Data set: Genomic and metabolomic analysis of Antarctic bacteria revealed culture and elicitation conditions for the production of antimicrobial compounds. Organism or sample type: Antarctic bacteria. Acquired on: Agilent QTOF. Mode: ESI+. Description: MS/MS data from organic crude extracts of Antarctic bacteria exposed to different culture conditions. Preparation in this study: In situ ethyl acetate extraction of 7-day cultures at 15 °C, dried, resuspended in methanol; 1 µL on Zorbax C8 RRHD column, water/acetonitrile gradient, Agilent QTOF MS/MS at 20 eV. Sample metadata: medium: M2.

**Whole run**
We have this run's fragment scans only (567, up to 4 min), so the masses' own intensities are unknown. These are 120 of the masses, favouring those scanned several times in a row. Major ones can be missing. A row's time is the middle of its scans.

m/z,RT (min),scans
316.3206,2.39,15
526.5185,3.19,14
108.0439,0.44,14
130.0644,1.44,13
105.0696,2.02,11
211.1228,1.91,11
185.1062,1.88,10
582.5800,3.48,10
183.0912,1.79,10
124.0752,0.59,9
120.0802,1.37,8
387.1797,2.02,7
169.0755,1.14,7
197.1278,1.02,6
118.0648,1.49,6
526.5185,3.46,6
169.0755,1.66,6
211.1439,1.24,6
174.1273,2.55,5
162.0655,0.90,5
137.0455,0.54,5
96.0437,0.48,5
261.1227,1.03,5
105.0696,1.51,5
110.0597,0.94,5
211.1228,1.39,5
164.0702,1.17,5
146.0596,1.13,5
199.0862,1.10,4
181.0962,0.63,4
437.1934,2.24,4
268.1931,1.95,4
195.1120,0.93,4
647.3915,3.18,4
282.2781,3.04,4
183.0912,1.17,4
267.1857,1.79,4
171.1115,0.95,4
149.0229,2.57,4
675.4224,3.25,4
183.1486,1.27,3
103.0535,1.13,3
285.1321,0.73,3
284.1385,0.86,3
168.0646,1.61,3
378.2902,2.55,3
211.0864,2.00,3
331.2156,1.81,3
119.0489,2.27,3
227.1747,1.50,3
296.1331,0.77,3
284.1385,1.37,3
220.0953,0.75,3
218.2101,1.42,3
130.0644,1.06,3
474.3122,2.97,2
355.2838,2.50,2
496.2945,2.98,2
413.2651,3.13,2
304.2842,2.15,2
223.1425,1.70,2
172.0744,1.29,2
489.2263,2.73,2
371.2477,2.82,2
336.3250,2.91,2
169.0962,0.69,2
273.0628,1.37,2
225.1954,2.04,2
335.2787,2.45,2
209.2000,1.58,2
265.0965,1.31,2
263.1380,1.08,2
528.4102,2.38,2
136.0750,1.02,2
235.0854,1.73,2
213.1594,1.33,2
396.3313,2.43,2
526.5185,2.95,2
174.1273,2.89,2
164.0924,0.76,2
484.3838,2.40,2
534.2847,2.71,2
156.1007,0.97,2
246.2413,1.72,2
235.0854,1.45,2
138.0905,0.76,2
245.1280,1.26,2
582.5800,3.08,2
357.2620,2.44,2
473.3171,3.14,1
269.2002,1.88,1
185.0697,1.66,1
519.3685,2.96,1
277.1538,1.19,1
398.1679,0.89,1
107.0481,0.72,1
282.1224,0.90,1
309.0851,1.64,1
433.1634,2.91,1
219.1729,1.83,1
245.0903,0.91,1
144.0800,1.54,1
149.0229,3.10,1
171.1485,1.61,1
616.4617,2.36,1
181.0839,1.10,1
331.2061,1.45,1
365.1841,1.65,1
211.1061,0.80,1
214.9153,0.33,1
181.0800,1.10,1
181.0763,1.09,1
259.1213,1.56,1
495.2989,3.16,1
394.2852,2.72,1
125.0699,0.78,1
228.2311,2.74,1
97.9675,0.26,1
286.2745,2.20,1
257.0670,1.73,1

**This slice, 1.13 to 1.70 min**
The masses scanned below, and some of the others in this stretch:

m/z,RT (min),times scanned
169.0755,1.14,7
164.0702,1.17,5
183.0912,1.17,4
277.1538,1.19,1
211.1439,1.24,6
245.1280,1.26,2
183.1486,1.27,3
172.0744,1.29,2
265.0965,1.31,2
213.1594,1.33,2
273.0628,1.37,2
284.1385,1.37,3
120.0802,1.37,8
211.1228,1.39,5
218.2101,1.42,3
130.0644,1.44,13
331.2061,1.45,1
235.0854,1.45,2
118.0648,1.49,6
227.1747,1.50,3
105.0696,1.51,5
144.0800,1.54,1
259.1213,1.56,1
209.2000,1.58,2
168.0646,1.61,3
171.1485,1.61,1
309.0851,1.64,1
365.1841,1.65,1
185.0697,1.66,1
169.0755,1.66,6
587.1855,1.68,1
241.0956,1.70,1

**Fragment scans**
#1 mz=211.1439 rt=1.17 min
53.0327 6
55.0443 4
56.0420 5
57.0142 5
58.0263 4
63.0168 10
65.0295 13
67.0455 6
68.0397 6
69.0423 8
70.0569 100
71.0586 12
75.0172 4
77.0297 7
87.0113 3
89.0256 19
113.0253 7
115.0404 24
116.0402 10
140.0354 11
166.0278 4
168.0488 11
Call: Best ion formula, uncertain: C11H19N2O2+. A better scan would help confirm this. Much of the strong signal is not assigned to this ion.

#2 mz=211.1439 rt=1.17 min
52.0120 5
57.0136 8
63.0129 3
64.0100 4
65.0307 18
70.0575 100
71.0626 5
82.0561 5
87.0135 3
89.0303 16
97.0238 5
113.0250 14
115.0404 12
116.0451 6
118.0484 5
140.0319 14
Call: Best ion formula, uncertain: C11H19N2O2+. A better scan would help confirm this. Much of the strong signal is not assigned to this ion.

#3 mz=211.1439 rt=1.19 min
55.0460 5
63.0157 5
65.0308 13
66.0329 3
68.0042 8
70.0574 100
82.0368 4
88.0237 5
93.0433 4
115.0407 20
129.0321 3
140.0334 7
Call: Best ion formula, uncertain: C11H19N2O2+. A better scan would help confirm this. Much of the strong signal is not assigned to this ion.

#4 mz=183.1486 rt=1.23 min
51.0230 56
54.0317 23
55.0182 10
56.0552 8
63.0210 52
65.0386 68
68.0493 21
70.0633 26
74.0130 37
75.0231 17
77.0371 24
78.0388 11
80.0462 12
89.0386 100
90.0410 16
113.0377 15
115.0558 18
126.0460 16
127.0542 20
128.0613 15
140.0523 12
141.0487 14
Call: Ion C10H19N2O+, likely [M+H]+ of C10H18N2O; structure open. A better scan would help confirm this.
Assigned peaks:
- 51.0230 = C4H3+
- 55.0182 = C3H3O+
- 65.0386 = C5H5+
- 68.0493 = C4H6N+
- 70.0633 = C4H8N+
- 77.0371 = C6H5+
- 89.0386 = C7H5+

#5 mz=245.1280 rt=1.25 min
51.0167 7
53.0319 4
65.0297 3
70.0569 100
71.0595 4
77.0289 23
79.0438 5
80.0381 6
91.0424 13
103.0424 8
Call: Best ion formula, uncertain: C14H17N2O2+. A better scan would help confirm this. Much of the strong signal is not assigned to this ion.

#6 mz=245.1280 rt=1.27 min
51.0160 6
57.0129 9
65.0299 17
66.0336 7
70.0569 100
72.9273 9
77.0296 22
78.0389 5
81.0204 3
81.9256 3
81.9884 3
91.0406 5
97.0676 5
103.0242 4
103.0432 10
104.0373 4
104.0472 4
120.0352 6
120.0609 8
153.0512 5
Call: Best ion formula, uncertain: C14H17N2O2+. A better scan would help confirm this. Much of the strong signal is not assigned to this ion.

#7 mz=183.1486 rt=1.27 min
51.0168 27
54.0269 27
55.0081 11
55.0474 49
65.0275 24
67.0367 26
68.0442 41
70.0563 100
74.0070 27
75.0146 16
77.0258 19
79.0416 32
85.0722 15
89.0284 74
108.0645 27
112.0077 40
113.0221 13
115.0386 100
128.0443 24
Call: Best ion formula, uncertain: C10H19N2O+. A better scan would help confirm this. Much of the strong signal is not assigned to this ion.

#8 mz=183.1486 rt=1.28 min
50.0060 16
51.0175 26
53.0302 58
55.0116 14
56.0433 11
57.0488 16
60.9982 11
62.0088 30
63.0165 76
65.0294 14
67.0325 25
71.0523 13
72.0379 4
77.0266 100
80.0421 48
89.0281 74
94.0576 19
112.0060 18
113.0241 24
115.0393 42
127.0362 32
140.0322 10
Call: Best ion formula, uncertain: C10H19N2O+. A better scan would help confirm this. Much of the strong signal is not assigned to this ion.

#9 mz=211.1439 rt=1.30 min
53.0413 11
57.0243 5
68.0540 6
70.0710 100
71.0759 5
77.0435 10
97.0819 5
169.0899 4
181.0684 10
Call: Ion formula C11H19N2O2+; adduct and structure open. A better scan would help confirm this. Much of the strong signal is not assigned to this ion.

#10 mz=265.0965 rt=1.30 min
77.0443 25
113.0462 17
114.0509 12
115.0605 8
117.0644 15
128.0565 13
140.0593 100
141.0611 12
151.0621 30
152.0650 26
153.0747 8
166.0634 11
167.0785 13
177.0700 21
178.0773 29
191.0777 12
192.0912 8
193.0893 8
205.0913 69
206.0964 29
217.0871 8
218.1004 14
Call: Best ion formula, uncertain: C16H13N2O2+. A better scan would help confirm this.

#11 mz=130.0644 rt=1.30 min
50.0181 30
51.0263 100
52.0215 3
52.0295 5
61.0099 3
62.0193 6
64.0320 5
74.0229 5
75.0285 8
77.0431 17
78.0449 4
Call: Ion formula C9H8N+; adduct and structure open. Much of the strong signal is not assigned to this ion.

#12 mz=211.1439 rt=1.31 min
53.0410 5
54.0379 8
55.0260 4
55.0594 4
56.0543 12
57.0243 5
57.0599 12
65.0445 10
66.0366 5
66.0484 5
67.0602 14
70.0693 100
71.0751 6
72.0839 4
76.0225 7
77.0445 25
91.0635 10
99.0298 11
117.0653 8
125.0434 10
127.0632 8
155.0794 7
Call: Best ion formula, uncertain: C11H19N2O2+. Much of the strong signal is not assigned to this ion.

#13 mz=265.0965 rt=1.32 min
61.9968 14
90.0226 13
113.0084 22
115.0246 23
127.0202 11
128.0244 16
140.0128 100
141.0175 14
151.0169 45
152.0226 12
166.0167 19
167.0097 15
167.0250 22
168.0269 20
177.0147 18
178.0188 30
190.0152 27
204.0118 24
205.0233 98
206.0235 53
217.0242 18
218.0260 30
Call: Best ion formula, uncertain: C16H13N2O2+. A better scan would help confirm this. Much of the strong signal is not assigned to this ion.

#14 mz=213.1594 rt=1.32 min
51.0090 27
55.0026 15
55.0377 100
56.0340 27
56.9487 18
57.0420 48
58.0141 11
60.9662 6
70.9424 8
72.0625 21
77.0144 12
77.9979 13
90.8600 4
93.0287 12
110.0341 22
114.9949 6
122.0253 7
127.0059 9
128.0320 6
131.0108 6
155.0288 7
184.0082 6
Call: Best ion formula, uncertain: C11H21N2O2+. A better scan would help confirm this. Much of the strong signal is not assigned to this ion.

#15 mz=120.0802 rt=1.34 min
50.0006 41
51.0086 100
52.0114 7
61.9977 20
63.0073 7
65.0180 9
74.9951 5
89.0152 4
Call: Best ion formula, uncertain: C8H10N+. A better scan would help confirm this.

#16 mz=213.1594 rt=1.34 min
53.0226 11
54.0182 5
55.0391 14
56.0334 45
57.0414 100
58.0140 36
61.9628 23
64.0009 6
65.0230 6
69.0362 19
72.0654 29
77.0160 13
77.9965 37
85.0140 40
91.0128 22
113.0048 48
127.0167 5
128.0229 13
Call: Best ion formula, uncertain: C11H21N2O2+. A better scan would help confirm this. Much of the strong signal is not assigned to this ion.

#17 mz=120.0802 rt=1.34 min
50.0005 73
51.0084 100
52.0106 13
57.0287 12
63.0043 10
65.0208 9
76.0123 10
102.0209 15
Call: Ion formula C8H10N+; adduct and structure open. A better scan would help confirm this. Much of the strong signal is not assigned to this ion.

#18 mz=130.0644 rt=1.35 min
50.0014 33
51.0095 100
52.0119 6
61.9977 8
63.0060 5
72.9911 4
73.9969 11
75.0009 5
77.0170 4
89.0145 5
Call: [M+H]+ of C9H7N, probably Quinoline, c1ccc2ncccc2c1.
Structure candidates for C9H7N [M+H]+, most likely first:
- Quinoline, c1ccc2ncccc2c1, p=0.74
- Isoquinoline, c1ccc2cnccc2c1, p=0.06
- none of these, p=0.20
Assigned peaks:
- 50.0014 = C3N+ (C6H8 lost)

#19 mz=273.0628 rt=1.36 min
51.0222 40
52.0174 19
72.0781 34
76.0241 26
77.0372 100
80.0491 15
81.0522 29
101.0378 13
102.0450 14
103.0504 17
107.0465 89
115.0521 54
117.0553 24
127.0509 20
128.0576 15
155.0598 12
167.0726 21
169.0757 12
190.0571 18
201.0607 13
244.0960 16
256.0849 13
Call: By mass alone: 52.0174 C3H2N+.

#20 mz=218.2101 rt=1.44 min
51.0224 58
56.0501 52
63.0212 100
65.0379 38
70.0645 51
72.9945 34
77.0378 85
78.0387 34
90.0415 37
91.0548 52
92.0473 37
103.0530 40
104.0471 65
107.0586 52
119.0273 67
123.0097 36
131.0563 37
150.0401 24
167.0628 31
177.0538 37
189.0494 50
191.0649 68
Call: Best ion formula, uncertain: C12H28NO2+. A better scan would help confirm this. Much of the strong signal is not assigned to this ion.

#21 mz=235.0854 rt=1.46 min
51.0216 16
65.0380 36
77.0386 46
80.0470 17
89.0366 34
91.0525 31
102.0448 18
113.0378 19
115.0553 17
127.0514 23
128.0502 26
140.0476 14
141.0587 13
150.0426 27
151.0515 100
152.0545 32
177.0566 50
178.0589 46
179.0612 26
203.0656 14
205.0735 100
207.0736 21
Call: Ion C15H11N2O+, likely [M+H]+ of C15H10N2O; structure open. A better scan would help confirm this.
Assigned peaks:
- 51.0216 = C4H3+
- 65.0380 = C5H5+
- 77.0386 = C6H5+
- 91.0525 = C7H7+
- 113.0378 = C9H5+
- 115.0553 = C9H7+
- 128.0502 = C9H6N+
- 140.0476 = C10H6N+ (C5H5NO lost)
- 179.0612 = C12H7N2+ (C3H4O lost)
- 205.0735 = C14H9N2+ (CH2O lost)

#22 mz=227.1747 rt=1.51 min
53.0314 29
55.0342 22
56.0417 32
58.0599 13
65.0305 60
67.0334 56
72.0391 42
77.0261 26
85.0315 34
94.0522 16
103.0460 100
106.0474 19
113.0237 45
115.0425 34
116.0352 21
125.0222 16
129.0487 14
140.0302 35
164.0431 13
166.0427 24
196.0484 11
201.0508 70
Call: Best ion formula, uncertain: C12H23N2O2+. A better scan would help confirm this. Much of the strong signal is not assigned to this ion.

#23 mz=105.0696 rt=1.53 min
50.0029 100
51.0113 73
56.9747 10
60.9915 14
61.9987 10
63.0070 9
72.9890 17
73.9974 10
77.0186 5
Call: Best ion formula, uncertain: C8H9+. A better scan would help confirm this. Much of the strong signal is not assigned to this ion.

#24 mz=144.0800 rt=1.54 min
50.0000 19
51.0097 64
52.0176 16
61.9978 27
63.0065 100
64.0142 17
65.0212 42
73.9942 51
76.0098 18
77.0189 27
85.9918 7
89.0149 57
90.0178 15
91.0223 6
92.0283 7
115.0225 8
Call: Ion formula C10H10N+; adduct and structure open. A better scan would help confirm this. Much of the strong signal is not assigned to this ion.

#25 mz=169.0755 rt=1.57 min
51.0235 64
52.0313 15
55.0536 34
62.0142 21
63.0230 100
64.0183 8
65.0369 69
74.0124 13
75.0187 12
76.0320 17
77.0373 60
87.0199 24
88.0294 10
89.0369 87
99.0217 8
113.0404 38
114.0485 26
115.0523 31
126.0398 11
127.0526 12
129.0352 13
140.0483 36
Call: [M+H]+ of C11H8N2; best candidate, uncertain: Norharman, c1ccc2c(c1)[nH]c1cnccc12.
Structure candidates for C11H8N2 [M+H]+, most likely first:
- Norharman, c1ccc2c(c1)[nH]c1cnccc12, p=0.51
- C1=Cc2c[nH]c3cccc(c23)C=N1, p=0.04
- none of these, p=0.45
Assigned peaks:
- 51.0235 = C4H3+
- 63.0230 = C5H3+
- 64.0183 = C4H2N+
- 65.0369 = C5H5+
- 77.0373 = C6H5+ (C5H4N2 lost)
- 89.0369 = C7H5+ (C4H4N2 lost)
- 115.0523 = C9H7+ (C2H2N2 lost)
- 127.0526 = C10H7+ (CH2N2 lost)
- 140.0483 = C10H6N+ (CH3N lost)

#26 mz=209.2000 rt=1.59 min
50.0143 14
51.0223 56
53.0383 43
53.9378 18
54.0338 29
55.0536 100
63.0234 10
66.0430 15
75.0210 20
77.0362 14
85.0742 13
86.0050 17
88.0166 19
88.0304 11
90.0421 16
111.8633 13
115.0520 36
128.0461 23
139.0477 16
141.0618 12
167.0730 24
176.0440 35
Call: Ion formula C13H25N2+; adduct and structure open. A better scan would help confirm this. Much of the strong signal is not assigned to this ion.

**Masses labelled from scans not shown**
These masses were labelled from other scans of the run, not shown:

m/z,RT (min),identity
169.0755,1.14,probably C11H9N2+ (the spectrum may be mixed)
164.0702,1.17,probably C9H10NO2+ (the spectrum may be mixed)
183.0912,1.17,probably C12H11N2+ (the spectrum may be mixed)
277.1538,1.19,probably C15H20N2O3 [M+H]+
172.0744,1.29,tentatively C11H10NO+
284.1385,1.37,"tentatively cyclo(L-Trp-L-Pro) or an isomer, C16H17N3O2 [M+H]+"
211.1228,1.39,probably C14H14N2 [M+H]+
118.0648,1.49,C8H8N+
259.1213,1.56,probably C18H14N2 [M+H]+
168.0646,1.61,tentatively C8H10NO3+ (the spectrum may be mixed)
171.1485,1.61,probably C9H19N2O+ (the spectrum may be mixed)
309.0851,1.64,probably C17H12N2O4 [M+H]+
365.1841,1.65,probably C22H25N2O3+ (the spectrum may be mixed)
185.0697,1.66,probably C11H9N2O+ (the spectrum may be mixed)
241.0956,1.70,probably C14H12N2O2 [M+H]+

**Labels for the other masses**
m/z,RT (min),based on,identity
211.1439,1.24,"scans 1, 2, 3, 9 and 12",tentatively C11H19N2O2+ (the spectrum may be mixed)
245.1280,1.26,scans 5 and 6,tentatively C14H17N2O2+ (the spectrum may be mixed)
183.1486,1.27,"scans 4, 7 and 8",probably C10H18N2O [M+H]+
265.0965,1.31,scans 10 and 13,tentatively C16H13N2O2+
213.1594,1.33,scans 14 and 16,tentatively C11H21N2O2+ (the spectrum may be mixed)
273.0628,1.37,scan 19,unlabelled
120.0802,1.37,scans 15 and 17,tentatively C8H10N+
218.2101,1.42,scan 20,tentatively C12H28NO2+ (the spectrum may be mixed)
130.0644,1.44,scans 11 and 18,"likely Quinoline, C9H7N [M+H]+"
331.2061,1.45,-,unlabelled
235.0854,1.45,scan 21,probably C15H10N2O [M+H]+
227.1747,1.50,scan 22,tentatively C12H23N2O2+ (the spectrum may be mixed)
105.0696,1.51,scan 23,tentatively C8H9+ (the spectrum may be mixed)
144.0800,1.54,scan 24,probably C10H10N+ (the spectrum may be mixed)
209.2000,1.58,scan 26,probably C13H25N2+ (the spectrum may be mixed)
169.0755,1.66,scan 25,"tentatively Norharman, C11H8N2 [M+H]+"
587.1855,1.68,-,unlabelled